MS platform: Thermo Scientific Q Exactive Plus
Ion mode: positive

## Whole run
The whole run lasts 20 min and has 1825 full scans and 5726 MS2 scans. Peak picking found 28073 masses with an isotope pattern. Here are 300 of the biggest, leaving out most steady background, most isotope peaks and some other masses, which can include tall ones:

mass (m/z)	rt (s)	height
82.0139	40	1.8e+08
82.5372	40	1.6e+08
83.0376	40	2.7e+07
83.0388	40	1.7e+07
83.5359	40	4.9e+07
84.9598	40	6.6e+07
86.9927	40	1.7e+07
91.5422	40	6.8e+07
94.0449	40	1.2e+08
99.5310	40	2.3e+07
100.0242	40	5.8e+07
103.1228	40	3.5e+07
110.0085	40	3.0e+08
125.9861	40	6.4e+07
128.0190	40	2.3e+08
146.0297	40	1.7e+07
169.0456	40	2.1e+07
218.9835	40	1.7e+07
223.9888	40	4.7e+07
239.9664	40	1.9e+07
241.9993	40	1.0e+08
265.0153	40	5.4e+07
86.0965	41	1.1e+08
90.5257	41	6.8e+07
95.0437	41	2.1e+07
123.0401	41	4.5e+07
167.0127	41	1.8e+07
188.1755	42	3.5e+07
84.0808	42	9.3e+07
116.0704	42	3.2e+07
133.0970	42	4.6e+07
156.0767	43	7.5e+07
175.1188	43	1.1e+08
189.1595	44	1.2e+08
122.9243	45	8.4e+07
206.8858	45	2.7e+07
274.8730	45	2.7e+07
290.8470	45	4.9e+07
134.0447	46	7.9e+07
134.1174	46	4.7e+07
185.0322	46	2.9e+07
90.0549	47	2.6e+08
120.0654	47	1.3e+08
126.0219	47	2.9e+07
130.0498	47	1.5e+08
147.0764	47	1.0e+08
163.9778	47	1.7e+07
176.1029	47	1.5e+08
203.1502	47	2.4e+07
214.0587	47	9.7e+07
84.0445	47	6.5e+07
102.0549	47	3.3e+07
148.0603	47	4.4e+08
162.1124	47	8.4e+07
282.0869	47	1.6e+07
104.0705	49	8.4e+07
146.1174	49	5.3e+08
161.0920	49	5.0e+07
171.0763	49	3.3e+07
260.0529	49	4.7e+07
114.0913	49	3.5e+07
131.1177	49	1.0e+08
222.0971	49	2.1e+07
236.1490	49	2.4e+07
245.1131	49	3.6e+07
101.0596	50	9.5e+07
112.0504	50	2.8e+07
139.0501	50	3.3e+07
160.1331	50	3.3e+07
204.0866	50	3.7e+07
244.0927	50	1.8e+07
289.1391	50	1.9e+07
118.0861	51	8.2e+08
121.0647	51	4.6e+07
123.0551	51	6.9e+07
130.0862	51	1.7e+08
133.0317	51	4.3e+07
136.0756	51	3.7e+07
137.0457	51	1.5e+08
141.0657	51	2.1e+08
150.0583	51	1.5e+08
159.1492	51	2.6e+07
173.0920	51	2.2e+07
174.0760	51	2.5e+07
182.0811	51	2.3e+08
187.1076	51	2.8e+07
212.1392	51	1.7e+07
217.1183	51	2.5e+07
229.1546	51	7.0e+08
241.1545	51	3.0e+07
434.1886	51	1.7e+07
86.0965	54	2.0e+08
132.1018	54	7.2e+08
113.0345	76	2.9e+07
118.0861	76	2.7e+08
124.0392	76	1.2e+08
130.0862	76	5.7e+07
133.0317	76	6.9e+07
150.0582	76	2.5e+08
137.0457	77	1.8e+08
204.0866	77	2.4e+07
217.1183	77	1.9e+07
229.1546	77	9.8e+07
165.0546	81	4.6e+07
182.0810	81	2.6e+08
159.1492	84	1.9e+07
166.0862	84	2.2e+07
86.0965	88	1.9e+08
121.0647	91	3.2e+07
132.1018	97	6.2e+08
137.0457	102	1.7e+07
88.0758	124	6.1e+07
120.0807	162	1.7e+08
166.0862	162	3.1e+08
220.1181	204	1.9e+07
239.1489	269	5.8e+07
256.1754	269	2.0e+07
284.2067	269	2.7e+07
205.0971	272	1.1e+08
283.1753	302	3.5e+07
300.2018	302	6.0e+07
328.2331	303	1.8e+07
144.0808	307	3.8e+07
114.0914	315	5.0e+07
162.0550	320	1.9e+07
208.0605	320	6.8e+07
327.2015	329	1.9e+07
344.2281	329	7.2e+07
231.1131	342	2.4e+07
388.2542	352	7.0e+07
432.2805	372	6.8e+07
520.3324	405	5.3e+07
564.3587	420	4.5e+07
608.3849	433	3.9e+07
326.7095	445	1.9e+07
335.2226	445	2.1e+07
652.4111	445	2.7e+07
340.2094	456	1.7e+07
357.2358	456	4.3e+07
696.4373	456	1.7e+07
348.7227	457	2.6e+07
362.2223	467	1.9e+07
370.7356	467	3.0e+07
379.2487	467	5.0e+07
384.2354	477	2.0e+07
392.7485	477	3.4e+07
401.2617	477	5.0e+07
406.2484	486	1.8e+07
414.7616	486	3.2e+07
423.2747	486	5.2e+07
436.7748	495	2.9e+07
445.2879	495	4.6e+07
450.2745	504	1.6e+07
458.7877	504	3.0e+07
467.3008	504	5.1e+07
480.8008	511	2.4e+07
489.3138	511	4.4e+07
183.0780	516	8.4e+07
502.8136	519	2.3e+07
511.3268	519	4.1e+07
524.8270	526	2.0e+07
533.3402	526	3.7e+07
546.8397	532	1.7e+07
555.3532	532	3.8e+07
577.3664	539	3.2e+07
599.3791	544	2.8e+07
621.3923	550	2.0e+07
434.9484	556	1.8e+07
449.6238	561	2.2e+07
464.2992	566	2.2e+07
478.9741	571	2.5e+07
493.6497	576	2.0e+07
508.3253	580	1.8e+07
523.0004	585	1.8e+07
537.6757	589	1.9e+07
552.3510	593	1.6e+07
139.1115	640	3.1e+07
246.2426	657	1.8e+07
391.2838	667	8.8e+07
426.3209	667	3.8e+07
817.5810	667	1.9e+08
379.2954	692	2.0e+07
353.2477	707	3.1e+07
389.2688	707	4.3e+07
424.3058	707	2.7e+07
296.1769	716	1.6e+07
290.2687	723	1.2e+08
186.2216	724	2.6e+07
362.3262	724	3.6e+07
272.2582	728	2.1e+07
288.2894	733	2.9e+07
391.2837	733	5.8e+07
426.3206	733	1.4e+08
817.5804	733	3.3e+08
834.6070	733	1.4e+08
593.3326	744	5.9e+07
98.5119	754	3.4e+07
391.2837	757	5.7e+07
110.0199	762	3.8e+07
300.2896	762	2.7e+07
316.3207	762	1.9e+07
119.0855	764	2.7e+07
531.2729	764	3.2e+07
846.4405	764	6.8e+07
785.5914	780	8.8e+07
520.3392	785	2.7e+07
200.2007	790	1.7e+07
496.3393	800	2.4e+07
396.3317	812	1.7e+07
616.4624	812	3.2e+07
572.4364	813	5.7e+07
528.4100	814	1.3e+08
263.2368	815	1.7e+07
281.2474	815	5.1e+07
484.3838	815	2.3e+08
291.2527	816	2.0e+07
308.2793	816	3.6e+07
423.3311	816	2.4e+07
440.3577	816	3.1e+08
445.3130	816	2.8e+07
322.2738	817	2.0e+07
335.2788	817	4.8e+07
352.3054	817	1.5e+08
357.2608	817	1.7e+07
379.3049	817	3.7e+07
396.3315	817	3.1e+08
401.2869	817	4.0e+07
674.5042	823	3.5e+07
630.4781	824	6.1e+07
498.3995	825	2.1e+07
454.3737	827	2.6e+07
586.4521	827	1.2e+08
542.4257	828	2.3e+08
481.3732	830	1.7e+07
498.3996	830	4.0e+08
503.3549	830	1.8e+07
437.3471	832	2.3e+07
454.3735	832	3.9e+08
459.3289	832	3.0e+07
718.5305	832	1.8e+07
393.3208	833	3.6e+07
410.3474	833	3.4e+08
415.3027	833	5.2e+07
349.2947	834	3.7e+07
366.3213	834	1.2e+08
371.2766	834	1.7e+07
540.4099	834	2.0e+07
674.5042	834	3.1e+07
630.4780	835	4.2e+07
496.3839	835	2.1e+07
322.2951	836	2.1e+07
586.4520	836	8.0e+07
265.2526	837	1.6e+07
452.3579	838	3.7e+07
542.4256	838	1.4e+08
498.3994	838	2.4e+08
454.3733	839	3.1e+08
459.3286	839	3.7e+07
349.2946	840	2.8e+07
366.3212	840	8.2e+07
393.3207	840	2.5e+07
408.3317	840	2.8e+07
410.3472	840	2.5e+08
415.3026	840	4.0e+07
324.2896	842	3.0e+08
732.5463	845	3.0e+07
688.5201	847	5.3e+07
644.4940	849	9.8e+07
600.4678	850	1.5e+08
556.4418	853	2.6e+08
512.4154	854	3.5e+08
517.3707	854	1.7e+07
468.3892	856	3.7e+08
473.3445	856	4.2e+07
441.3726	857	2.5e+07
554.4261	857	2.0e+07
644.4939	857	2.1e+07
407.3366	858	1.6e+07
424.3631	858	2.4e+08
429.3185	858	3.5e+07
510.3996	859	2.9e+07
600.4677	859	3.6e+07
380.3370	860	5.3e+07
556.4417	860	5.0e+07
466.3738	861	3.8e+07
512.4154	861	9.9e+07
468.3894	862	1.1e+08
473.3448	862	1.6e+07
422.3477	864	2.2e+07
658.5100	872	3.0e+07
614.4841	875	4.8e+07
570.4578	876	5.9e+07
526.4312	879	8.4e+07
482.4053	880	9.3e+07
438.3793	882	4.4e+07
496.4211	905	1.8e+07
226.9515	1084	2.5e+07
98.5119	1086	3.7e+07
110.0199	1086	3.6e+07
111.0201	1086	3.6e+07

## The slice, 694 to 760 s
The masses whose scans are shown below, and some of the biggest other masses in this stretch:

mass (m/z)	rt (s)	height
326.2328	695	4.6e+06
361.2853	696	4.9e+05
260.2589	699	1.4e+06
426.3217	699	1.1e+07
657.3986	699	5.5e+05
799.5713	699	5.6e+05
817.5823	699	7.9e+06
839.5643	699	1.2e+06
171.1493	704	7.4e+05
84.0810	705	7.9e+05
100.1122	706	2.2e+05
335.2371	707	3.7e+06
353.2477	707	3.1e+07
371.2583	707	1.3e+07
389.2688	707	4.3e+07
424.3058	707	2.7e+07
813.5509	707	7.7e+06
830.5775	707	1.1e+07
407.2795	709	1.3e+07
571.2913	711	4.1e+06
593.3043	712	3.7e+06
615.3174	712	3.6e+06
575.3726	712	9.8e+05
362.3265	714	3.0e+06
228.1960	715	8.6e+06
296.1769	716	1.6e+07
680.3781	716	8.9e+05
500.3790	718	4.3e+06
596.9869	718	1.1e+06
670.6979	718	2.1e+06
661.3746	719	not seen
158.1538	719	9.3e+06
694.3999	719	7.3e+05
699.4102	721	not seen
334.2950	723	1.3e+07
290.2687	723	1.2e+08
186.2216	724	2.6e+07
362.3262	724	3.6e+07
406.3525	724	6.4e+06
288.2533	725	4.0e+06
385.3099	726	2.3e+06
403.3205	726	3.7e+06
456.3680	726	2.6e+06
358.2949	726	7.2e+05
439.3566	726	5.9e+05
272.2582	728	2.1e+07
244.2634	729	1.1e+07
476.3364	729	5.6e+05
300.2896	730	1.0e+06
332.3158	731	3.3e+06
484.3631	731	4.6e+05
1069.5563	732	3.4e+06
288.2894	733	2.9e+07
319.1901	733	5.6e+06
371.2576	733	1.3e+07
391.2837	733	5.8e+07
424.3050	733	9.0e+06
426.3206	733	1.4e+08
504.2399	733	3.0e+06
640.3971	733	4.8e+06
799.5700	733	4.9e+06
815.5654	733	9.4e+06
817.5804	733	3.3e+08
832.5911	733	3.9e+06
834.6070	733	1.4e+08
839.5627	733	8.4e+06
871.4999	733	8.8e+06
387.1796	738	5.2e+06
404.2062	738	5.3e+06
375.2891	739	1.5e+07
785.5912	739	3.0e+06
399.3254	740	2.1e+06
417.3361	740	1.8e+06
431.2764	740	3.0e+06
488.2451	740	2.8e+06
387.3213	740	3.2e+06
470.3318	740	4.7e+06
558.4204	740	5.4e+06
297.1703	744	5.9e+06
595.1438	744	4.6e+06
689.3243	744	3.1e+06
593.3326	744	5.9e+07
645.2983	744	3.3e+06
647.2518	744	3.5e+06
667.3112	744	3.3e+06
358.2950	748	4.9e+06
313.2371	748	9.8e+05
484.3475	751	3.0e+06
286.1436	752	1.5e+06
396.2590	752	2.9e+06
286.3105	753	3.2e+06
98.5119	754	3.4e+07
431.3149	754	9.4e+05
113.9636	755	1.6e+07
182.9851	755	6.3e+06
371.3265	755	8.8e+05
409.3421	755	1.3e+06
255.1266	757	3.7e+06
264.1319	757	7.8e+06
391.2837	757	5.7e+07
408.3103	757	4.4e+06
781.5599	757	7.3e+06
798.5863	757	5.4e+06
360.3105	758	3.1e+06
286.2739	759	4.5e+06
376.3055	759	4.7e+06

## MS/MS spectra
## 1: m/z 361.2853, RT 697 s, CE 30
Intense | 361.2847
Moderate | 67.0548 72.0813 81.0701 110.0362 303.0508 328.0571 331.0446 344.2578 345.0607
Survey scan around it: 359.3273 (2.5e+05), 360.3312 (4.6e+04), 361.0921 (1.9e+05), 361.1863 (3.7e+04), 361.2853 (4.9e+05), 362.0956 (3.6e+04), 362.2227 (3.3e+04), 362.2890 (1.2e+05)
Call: Precursor loses NH3 to 344.2578. Assigned ions: 344.2578 C22H34NO2+, 81.0701 C6H9+, 72.0813 C4H10N+. Best ion formula, uncertain: C22H37N2O2+. Confidence 0.53.

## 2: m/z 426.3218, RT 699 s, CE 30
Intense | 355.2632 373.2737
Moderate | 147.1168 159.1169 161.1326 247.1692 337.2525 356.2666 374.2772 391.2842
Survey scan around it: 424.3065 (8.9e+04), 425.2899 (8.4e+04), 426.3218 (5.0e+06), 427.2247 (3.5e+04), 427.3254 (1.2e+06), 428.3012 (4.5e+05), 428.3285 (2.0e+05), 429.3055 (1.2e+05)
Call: [M+NH4]+ of cholic acid (C24H40O5); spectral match. C1CC(O)CC2CC(O)C3C(CC(O)C4(C)C(C(C)CCC(=O)O)CCC34)C12C

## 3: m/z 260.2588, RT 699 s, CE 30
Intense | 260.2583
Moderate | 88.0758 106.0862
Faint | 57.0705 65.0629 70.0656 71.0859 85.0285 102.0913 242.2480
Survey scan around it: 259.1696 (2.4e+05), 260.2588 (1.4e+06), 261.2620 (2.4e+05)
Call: Ion formula C15H34NO2+; adduct and structure open. Confidence 1.00.

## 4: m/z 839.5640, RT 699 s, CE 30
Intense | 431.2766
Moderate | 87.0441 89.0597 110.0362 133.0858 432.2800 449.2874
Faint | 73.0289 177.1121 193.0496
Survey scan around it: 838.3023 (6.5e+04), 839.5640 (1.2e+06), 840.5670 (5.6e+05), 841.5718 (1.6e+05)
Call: Comes out with scan 2, and together they fit one molecule, C24H40O5, as [M+NH4]+ there and [2M+Na]+ here. That would make the ion C48H80NaO10+.

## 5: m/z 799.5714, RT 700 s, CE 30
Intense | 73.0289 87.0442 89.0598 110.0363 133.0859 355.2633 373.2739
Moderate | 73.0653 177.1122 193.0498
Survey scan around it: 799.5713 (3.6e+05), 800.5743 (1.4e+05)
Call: Ion formula C48H79O9+; adduct and structure open. Another ion of the same compound would help confirm this. Confidence 0.91.

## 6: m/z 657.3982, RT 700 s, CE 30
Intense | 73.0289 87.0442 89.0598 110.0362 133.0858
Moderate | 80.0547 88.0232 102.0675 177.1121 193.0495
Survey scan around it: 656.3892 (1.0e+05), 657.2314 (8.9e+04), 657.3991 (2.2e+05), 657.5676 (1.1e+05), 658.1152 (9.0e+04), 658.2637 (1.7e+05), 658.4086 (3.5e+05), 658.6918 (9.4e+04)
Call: Small ions: 89.0598 C4H9O2+, 87.0442 C4H7O2+, 73.0289 C3H5O2+. Candidate ion formulas, none certain: C38H57O9+ 0.22; C31H62O12P+ 0.09. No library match. The spectrum may be mixed.

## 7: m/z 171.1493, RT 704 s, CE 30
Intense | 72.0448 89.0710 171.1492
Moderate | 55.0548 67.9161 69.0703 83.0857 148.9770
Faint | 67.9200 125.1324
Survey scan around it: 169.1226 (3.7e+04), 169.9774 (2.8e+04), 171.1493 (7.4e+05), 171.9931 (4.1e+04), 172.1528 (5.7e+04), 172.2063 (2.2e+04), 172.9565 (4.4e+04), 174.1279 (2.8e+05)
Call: Ion C9H19N2O+, likely [M+H]+ of C9H18N2O; structure open. Confidence 0.89.
Possible structures for C9H18N2O [M+H]+ (probability): 3-Cyclohexyl-1,1-dimethylurea, CN(C)C(=O)NC1CCCCC1: 0.28; something else: 0.72

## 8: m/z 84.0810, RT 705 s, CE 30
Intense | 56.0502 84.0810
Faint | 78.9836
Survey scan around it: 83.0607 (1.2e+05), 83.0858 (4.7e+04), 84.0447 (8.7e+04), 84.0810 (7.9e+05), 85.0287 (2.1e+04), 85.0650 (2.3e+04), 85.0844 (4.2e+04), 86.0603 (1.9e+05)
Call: Ion formula C5H10N+; adduct and structure open. May be an in-source fragment. Confidence 0.99.

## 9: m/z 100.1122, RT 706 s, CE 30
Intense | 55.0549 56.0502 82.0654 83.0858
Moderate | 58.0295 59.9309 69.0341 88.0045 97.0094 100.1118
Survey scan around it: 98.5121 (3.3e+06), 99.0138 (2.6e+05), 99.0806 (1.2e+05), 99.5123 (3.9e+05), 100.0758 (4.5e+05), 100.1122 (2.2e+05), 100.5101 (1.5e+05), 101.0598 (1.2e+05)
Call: Ion C6H14N+, likely [M+H]+ of C6H13N; structure open. Confidence 0.99. Class: Organonitrogen compounds.
Possible structures for C6H13N [M+H]+ (probability): Cyclohexylamine, NC1CCCCC1: 0.29; something else: 0.71

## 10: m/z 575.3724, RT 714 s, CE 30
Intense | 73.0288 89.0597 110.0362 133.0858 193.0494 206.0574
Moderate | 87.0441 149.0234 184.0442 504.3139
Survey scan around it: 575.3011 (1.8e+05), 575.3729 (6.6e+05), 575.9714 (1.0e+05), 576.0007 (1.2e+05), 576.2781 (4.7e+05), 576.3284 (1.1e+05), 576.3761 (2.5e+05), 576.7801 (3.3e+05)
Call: Best ion formula, uncertain: C29H55N2O7S+. The call may need more than this one scan. Confidence 0.73. The spectrum may be mixed.
Possible structures for C29H51NO7S [M+NH4]+ (probability): CC(CCCC(C)C1CCC2C3C(O)CC4CC(O)CCC4(C)C3CC(O)C12C)C(=O)NCCS(=O)(=O)O: 0.11; CC(CCCC(C)C1CCC2C3C(O)CC4CC(O)CC(O)C4(C)C3CCC12C)C(=O)NCCS(=O)(=O)O: 0.04; something else: 0.85

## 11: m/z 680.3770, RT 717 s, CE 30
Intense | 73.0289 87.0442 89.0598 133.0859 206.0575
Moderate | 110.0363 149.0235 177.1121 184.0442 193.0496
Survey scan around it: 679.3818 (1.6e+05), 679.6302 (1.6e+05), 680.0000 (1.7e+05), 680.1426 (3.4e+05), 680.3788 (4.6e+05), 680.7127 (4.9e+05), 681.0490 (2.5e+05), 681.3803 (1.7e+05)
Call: Small ions: 89.0598 C4H9O2+, 87.0442 C4H7O2+, 73.0289 C3H5O2+. Candidate ion formulas, none certain: C32H59NO12P+ 0.61; C37H55NNaO9+ 0.13. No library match. The spectrum may be mixed.

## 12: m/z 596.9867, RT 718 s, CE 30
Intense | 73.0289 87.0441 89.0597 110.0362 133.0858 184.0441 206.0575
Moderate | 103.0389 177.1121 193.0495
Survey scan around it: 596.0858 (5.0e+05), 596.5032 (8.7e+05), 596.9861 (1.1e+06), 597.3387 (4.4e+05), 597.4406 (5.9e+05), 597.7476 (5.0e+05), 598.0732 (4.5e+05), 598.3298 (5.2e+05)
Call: Small ions: 103.0389 C4H7O3+, 89.0597 C4H9O2+, 87.0441 C4H7O2+, 73.0289 C3H5O2+. Formula: undetermined. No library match. The spectrum may be mixed.

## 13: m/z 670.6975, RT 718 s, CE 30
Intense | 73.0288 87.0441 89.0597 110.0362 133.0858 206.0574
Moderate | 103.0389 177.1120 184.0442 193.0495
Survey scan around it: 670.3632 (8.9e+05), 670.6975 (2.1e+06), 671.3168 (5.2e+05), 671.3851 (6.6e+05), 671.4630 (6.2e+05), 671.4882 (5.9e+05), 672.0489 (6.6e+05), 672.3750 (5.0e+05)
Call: Small ions: 103.0389 C4H7O3+, 89.0597 C4H9O2+, 87.0441 C4H7O2+, 73.0288 C3H5O2+. Formula: undetermined. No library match. The spectrum may be mixed.

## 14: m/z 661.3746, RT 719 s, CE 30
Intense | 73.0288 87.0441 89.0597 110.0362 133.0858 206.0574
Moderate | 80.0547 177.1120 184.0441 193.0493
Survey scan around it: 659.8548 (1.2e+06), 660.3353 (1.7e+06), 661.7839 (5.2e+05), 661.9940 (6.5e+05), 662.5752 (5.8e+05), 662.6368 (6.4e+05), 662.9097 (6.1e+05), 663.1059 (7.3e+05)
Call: Small ions: 89.0597 C4H9O2+, 87.0441 C4H7O2+, 73.0288 C3H5O2+. Candidate ion formulas, none certain: C40H53O8+ 0.33. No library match.

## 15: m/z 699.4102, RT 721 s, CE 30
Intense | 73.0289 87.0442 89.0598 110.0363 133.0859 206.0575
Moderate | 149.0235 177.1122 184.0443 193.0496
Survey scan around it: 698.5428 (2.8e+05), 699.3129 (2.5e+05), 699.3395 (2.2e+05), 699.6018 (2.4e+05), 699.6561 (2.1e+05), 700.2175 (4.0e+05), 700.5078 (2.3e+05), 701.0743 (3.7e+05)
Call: Candidate ion formulas, none certain: C40H59O10+ 0.65. Top candidate: [M+H]+ of C40H58O10. If C40H59O10+: peaks explained: 193.0496 C10H9O4+, 149.0235 C8H5O3+, 87.0442 C4H7O2+, 73.0289 C3H5O2+. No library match.

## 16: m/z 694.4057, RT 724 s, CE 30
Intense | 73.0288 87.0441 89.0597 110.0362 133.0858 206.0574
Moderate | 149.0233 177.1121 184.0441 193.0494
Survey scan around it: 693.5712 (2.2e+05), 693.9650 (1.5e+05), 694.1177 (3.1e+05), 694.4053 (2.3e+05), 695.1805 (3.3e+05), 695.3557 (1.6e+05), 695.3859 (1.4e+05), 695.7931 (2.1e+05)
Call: Small ions: 89.0597 C4H9O2+, 87.0441 C4H7O2+, 73.0288 C3H5O2+. Candidate ion formulas, none certain: C37H61NO9P+ 0.11. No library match. The spectrum may be mixed.

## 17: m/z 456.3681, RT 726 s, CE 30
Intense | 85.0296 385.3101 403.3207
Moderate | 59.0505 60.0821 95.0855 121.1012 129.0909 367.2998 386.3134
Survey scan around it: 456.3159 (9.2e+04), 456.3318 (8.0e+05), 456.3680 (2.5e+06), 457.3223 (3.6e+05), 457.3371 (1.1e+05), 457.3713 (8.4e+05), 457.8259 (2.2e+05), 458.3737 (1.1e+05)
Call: Level 3: CAR 19:1;O | C26H49NO5 | [M+H]+.

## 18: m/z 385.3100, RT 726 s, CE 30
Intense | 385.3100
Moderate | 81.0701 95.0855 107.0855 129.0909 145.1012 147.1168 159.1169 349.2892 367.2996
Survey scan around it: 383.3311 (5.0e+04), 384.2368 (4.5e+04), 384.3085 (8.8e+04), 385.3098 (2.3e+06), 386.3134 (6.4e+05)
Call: Elutes with scan 17, which has this ion among its fragments, so it may be a piece formed before the scan. Going by this scan only: Ion formula C26H41O2+; adduct and structure open. Confidence 1.00. Class: Steroids and steroid derivatives.

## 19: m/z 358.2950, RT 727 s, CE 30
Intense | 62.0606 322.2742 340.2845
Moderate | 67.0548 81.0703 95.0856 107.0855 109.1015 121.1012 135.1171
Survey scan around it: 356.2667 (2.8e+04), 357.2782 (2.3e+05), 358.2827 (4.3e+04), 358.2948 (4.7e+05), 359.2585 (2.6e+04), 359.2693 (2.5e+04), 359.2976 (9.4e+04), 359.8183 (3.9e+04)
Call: Ion formula C20H40NO4+; adduct and structure open. Confidence 0.99. Class: Organonitrogen compounds.

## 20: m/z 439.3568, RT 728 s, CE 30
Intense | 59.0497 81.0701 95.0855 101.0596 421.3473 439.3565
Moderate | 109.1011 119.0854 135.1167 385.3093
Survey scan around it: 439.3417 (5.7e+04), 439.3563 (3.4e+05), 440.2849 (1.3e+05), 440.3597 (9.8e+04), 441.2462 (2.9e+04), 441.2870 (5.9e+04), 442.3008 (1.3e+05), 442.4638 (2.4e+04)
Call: Ion formula C30H47O2+; adduct and structure open. Confidence 0.99.

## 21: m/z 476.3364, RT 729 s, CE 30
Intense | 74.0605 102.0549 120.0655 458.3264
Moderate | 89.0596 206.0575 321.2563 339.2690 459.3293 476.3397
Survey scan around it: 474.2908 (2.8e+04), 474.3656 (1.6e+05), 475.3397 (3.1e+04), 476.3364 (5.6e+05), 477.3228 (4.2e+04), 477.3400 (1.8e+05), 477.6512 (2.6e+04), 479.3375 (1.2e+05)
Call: Ion formula C28H46NO5+; adduct and structure open. Confidence 1.00.

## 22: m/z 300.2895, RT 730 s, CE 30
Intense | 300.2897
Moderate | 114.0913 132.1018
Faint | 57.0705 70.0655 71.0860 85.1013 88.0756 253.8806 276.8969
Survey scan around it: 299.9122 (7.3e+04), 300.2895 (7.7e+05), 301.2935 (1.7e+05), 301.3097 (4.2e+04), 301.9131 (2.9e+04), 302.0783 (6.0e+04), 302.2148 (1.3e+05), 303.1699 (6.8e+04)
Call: Assigned ions: 132.1018 C6H14NO2+, 114.0913 C6H12NO+. Ion formula C18H38NO2+; adduct and structure open. Confidence 1.00.

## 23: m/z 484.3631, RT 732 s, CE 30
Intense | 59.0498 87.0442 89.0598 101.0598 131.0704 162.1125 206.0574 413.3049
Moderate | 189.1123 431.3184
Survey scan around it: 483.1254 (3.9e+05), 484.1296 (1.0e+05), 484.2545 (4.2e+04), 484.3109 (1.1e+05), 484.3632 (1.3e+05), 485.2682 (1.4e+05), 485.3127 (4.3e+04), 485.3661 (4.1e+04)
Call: Ion formula C27H50NO6+; adduct and structure open. Confidence 0.91. Class: Steroids and steroid derivatives.

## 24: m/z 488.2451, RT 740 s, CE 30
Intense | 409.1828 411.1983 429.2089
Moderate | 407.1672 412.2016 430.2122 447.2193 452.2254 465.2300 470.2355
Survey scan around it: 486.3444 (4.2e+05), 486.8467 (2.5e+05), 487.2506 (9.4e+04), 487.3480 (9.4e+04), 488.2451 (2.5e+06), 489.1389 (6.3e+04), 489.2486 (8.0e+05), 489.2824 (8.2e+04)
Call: Precursor loses H2O to 470.2355, 2 H2O to 452.2254. Formula: undetermined. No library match.

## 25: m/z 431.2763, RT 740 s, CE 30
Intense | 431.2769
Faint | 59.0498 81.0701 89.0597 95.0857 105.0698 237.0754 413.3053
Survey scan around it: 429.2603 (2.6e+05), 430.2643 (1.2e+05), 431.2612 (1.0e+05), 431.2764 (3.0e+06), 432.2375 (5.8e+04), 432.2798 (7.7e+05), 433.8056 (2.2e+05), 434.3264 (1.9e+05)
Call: Best ion formula, uncertain: C24H40NaO5+. This scan alone may not settle the call. Confidence 0.79.

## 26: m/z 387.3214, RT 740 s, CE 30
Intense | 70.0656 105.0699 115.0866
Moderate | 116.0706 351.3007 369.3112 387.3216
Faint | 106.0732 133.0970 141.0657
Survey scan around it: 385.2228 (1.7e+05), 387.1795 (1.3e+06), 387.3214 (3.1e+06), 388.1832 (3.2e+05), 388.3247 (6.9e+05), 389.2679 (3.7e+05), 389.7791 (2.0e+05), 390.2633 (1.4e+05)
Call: Precursor loses H2O to 369.3112. Fragment formulas: 369.3112 C21H41N2O3+, 351.3007 C21H39N2O2+, 116.0706 C5H10NO2+, 115.0866 C5H11N2O+, 105.0699 C8H9+, 70.0656 C4H8N+. [M+H]+ of C21H42N2O4; probably 3-hydroxyhexadecanoyl ornithine, CCCCCCCCCCCCCC(O)CC(=O)NC(CCCN)C(=O)O or a near isomer. Confidence 0.76.
Possible structures for C21H42N2O4 [M+H]+ (probability): 3-hydroxyhexadecanoyl ornithine, CCCCCCCCCCCCCC(O)CC(=O)NC(CCCN)C(=O)O: 0.13; something else: 0.87

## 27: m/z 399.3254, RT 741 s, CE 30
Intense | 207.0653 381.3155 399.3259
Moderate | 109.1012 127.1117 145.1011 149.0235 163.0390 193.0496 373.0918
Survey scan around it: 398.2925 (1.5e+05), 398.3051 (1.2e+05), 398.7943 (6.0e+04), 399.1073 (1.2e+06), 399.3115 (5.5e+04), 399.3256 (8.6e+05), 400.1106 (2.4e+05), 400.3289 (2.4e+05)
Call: Precursor loses H2O to 381.3155. Best ion formula, uncertain: C27H43O2+. The spectrum may be mixed.

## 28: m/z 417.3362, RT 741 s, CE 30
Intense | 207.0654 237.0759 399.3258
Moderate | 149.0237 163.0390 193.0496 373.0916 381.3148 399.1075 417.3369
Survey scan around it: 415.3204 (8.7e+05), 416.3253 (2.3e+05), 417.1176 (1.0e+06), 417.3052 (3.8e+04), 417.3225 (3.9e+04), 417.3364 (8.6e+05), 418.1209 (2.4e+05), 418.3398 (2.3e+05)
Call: Precursor loses H2O to 399.3258. Ion formula C27H45O3+; adduct and structure open. Some main peaks are unassigned, so the spectrum may be mixed. The spectrum may be mixed.

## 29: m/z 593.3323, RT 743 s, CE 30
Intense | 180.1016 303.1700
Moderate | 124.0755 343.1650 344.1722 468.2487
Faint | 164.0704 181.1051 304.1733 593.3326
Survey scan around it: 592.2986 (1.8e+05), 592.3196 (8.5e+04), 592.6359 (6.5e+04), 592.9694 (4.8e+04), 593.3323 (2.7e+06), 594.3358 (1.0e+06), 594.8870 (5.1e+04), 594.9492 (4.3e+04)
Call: Assigned ions: 468.2487 C26H34N3O5+, 343.1650 C19H23N2O4+, 303.1700 C17H23N2O3+, 180.1016 C10H14NO2+, 124.0755 C7H10NO+. [M+H]+ of C33H44N4O6, probably Urobilinogen, CCC1=C(C)C(Cc2[nH]c(Cc3[nH]c(CC4NC(=O)C(C)=C4CC)c(C)c3CCC(=O)O)c(CCC(=O)O)c2C)NC1=O. Confidence 0.70.
Possible structures for C33H44N4O6 [M+H]+ (probability): Urobilinogen, CCC1=C(C)C(Cc2[nH]c(Cc3[nH]c(CC4NC(=O)C(C)=C4CC)c(C)c3CCC(=O)O)c(CCC(=O)O)c2C)NC1=O: 0.70; CCC1=C(C)C(Cc2[nH]c(Cc3[nH]c(CC4NC(=O)C(CC)=C4C)c(C)c3CCC(=O)O)c(CCC(=O)O)c2C)NC1=O: 0.06; something else: 0.24

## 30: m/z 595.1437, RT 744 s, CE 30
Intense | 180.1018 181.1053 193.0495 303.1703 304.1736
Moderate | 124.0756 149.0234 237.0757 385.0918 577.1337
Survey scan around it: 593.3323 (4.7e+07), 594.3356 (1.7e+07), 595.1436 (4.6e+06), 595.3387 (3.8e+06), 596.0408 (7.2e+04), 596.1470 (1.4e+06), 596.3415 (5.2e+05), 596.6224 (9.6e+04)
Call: Ion C30H27O13+, likely [M+H]+ of C30H26O13; structure open. Some main peaks are unassigned, so the spectrum may be mixed.

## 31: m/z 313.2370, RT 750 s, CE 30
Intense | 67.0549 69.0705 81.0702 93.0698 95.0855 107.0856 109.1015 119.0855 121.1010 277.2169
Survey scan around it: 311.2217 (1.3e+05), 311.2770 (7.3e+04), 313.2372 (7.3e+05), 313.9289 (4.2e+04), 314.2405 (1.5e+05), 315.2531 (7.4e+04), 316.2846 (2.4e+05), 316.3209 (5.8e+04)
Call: Ion formula C18H33O4+; adduct and structure open. Confidence 1.00.

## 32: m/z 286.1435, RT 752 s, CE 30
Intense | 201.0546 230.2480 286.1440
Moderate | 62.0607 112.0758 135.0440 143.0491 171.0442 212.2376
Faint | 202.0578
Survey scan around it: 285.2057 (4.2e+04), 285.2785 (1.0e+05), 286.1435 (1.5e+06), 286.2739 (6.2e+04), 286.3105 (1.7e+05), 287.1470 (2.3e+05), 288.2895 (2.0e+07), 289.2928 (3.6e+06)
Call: Ion formula C17H20NO3+; adduct and structure open. Confidence 1.00. Class: Benzodioxoles.

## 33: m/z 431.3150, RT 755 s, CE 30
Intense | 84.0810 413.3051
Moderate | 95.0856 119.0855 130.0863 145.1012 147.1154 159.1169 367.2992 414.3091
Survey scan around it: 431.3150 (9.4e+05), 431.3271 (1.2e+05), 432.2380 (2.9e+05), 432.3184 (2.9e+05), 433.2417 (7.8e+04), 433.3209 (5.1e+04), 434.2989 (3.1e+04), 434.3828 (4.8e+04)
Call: Precursor loses H2O to 413.3051. Small ions: 145.1012 C11H13+, 130.0863 C6H12NO2+, 119.0855 C9H11+, 95.0856 C7H11+, 84.0810 C5H10N+. Formula: undetermined. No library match.

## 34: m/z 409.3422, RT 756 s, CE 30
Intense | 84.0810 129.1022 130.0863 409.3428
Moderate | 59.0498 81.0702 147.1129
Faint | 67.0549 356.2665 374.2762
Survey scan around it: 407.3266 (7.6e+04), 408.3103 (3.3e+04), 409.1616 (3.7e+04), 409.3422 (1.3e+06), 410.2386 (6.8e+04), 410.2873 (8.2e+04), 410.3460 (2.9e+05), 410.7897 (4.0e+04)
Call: Fragment formulas: 129.1022 C6H13N2O+, 84.0810 C5H10N+. Ion C24H45N2O3+, likely [M+H]+ of C24H44N2O3; structure open. Confidence 0.97.

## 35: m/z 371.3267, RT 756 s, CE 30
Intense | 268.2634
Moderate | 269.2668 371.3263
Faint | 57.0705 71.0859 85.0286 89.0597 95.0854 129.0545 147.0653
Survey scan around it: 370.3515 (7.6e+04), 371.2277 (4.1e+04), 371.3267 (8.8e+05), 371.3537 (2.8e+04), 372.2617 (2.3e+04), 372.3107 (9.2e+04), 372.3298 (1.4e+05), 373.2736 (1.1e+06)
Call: Fragment formulas: 268.2634 C17H34NO+, 85.0286 C4H5O2+. Ion formula C21H43N2O3+; adduct and structure open. Confidence 1.00. Class: Carboxylic acids and derivatives.

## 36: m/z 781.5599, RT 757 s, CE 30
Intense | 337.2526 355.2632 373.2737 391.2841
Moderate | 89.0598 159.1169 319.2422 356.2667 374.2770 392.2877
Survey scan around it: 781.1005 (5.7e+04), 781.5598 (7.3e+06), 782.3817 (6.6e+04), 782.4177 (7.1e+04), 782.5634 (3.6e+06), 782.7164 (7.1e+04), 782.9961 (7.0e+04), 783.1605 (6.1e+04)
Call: Fragments: 391.2841 C24H39O4+, 373.2737 C24H37O3+, 355.2632 C24H35O2+, 337.2526 C24H33O+, 319.2422 C24H31+, 159.1169 C12H15+. Ion formula C48H77O8+; adduct and structure open. Confidence 0.98.

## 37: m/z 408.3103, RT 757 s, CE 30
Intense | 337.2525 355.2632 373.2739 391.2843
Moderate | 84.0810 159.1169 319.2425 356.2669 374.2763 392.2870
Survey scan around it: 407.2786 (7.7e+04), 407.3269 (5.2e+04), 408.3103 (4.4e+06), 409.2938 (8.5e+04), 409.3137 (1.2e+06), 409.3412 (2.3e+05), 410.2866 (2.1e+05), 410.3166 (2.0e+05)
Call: Ion formula C24H42NO4+; adduct and structure open. Confidence 1.00.

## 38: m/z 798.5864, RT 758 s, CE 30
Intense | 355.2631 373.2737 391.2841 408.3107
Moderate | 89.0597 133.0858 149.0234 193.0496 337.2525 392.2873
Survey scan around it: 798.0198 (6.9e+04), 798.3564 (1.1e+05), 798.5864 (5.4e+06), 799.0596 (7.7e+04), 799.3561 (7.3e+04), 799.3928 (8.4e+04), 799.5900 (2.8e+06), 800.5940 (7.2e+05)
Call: Comes out with scan 37, and the two masses fit one molecule, C24H38O4, as [M+NH4]+ there and [2M+NH4]+ here. [2M+NH4]+ of C24H38O4; a weak lead is 7alpha-hydroxy-3-oxo-5beta-cholan-24-oate, CC(CCC(=O)O)C1CCC2C3C(O)CC4CC(=O)CCC4(C)C3CCC12C or something close to it. Another ion of the same compound would help confirm this. Confidence 0.63.

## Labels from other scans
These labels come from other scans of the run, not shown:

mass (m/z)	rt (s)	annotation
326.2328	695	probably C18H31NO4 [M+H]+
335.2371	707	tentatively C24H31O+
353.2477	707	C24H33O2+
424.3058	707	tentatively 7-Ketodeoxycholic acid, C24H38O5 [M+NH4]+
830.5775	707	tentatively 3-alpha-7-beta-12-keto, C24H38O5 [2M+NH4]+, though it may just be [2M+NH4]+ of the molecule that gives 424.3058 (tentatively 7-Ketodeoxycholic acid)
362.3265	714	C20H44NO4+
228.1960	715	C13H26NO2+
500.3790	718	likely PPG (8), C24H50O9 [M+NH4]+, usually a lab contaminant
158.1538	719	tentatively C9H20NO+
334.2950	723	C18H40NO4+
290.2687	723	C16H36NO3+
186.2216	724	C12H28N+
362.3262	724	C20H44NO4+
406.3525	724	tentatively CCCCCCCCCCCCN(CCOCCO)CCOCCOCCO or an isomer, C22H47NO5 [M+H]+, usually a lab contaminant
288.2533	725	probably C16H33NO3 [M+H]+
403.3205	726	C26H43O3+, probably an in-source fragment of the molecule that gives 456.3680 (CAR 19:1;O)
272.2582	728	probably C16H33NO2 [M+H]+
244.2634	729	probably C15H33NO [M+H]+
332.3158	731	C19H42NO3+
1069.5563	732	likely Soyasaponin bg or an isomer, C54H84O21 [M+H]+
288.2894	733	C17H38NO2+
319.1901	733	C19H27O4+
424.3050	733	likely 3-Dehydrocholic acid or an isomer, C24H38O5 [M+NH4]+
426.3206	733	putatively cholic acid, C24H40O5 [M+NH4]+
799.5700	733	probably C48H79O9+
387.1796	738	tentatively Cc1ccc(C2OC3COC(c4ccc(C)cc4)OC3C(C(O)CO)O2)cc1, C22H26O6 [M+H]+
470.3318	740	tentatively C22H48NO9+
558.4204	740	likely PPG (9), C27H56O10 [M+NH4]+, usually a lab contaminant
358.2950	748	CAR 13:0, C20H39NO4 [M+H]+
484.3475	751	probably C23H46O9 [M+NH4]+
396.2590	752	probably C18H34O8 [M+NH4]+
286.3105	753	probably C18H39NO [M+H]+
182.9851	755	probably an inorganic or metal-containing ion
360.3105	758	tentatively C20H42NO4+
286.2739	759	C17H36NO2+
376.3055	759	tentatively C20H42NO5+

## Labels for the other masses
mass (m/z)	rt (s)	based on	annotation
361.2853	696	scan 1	tentatively C22H37N2O2+
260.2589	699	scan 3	C15H34NO2+
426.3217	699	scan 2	putatively cholic acid, C24H40O5 [M+NH4]+
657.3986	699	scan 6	no label
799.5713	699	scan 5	probably C48H79O9+
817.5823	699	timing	probably [2M+H]+ of the molecule that gives 426.3217 (putatively cholic acid)
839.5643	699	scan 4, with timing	probably [2M+Na]+ of the molecule that gives 426.3217 (putatively cholic acid)
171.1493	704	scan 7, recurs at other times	probably C9H18N2O [M+H]+ (perhaps background, or a peak's tail)
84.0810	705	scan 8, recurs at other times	C5H10N+ (perhaps background, or a peak's tail)
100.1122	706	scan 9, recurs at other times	probably C6H13N [M+H]+ (perhaps background, or a peak's tail)
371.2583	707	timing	probably [M+H-2H2O]+ of the molecule that gives 424.3058 (tentatively 7-Ketodeoxycholic acid)
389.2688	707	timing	probably [M+H-H2O]+ of the molecule that gives 424.3058 (tentatively 7-Ketodeoxycholic acid)
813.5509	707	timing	probably [2M+H]+ of the molecule that gives 424.3058 (tentatively 7-Ketodeoxycholic acid)
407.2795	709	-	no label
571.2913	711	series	probably a PEG-type polymer or detergent, one of a series with steps of C2H4O
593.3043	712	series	probably a PEG-type polymer or detergent, one of a series with steps of C2H4O
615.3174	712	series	probably a PEG-type polymer or detergent, one of a series with steps of C2H4O
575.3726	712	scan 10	tentatively C29H55N2O7S+ (the spectrum may be mixed)
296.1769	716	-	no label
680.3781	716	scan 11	no label
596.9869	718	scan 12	no label
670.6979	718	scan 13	no label
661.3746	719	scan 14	no label
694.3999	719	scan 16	no label
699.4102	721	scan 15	no label
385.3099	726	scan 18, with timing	C26H41O2+, probably an in-source fragment of the molecule that gives 456.3680 (CAR 19:1;O)
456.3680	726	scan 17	CAR 19:1;O, C26H49NO5 [M+H]+
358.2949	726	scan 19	C20H40NO4+
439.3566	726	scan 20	C30H47O2+
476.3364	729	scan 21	C28H46NO5+
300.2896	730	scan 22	C18H38NO2+
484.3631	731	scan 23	C27H50NO6+
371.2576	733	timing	probably [M+H-2H2O]+ of the molecule that gives 424.3050 (likely 3-Dehydrocholic acid or an isomer)
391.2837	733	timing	probably [M+H-H2O]+ of the molecule that gives 426.3206 (putatively cholic acid)
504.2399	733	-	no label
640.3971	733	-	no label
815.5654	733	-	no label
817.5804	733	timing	probably [2M+H]+ of the molecule that gives 426.3206 (putatively cholic acid)
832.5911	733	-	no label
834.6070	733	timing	probably [2M+NH4]+ of the molecule that gives 426.3206 (putatively cholic acid)
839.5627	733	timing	probably [2M+Na]+ of the molecule that gives 426.3206 (putatively cholic acid)
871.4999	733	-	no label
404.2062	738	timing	probably [M+NH4]+ of the molecule that gives 387.1796 (C22H26O6)
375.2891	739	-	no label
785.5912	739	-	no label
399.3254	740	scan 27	tentatively C27H43O2+ (the spectrum may be mixed)
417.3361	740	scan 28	probably C27H45O3+ (the spectrum may be mixed)
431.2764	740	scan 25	tentatively C24H40NaO5+
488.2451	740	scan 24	no label
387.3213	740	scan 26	likely 3-hydroxyhexadecanoyl ornithine or an isomer, C21H42N2O4 [M+H]+
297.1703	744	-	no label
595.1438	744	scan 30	probably C30H26O13 [M+H]+ (the spectrum may be mixed)
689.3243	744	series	probably a PEG-type polymer or detergent, one of a series with steps of C2H4O
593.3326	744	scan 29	likely Urobilinogen, C33H44N4O6 [M+H]+
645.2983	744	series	probably a PEG-type polymer or detergent, one of a series with steps of C2H4O
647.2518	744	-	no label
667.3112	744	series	probably a PEG-type polymer or detergent, one of a series with steps of C2H4O
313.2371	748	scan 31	C18H33O4+
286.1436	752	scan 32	C17H20NO3+
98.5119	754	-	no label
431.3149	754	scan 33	no label
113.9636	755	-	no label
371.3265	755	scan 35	C21H43N2O3+
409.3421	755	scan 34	probably C24H44N2O3 [M+H]+
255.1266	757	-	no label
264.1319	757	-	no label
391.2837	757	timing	probably [M+H]+ of the molecule that gives 798.5863 (tentatively 7alpha-hydroxy-3-oxo-5beta-cholan-24-oate or an isomer)
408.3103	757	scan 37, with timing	probably [M+NH4]+ of the molecule that gives 798.5863 (tentatively 7alpha-hydroxy-3-oxo-5beta-cholan-24-oate or an isomer)
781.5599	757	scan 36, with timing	probably [2M+H]+ of the molecule that gives 798.5863 (tentatively 7alpha-hydroxy-3-oxo-5beta-cholan-24-oate or an isomer)
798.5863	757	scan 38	tentatively 7alpha-hydroxy-3-oxo-5beta-cholan-24-oate or an isomer, C24H38O4 [2M+NH4]+

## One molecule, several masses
- At 699 s, 3 masses probably come from one molecule, putatively cholic acid (C24H40O5): 426.3217 [M+NH4]+, 817.5823 [2M+H]+ and 839.5643 [2M+Na]+.
- At 707 s, 4 masses probably come from one molecule, tentatively 7-Ketodeoxycholic acid (C24H38O5): 424.3058 [M+NH4]+, 389.2688 [M+H-H2O]+, 371.2583 [M+H-2H2O]+ and 813.5509 [2M+H]+.
- At 726 s, 3 masses probably come from one molecule, CAR 19:1;O (C26H49NO5): 456.3680 [M+H]+, 385.3099 fragment and 403.3205 fragment.
- At 733 s, 5 masses probably come from one molecule, putatively cholic acid (C24H40O5): 426.3206 [M+NH4]+, 391.2837 [M+H-H2O]+, 817.5804 [2M+H]+, 839.5627 [2M+Na]+ and 834.6070 [2M+NH4]+.
- At 733 s, 2 masses probably come from one molecule, likely 3-Dehydrocholic acid or an isomer (C24H38O5): 424.3050 [M+NH4]+ and 371.2576 [M+H-2H2O]+.
- At 738 s, 2 masses probably come from one molecule, tentatively Cc1ccc(C2OC3COC(c4ccc(C)cc4)OC3C(C(O)CO)O2)cc1 (C22H26O6): 387.1796 [M+H]+ and 404.2062 [M+NH4]+.
- At 757 s, 4 masses probably come from one molecule, tentatively 7alpha-hydroxy-3-oxo-5beta-cholan-24-oate or an isomer (C24H38O4): 798.5863 [2M+NH4]+, 391.2837 [M+H]+, 408.3103 [M+NH4]+ and 781.5599 [2M+H]+.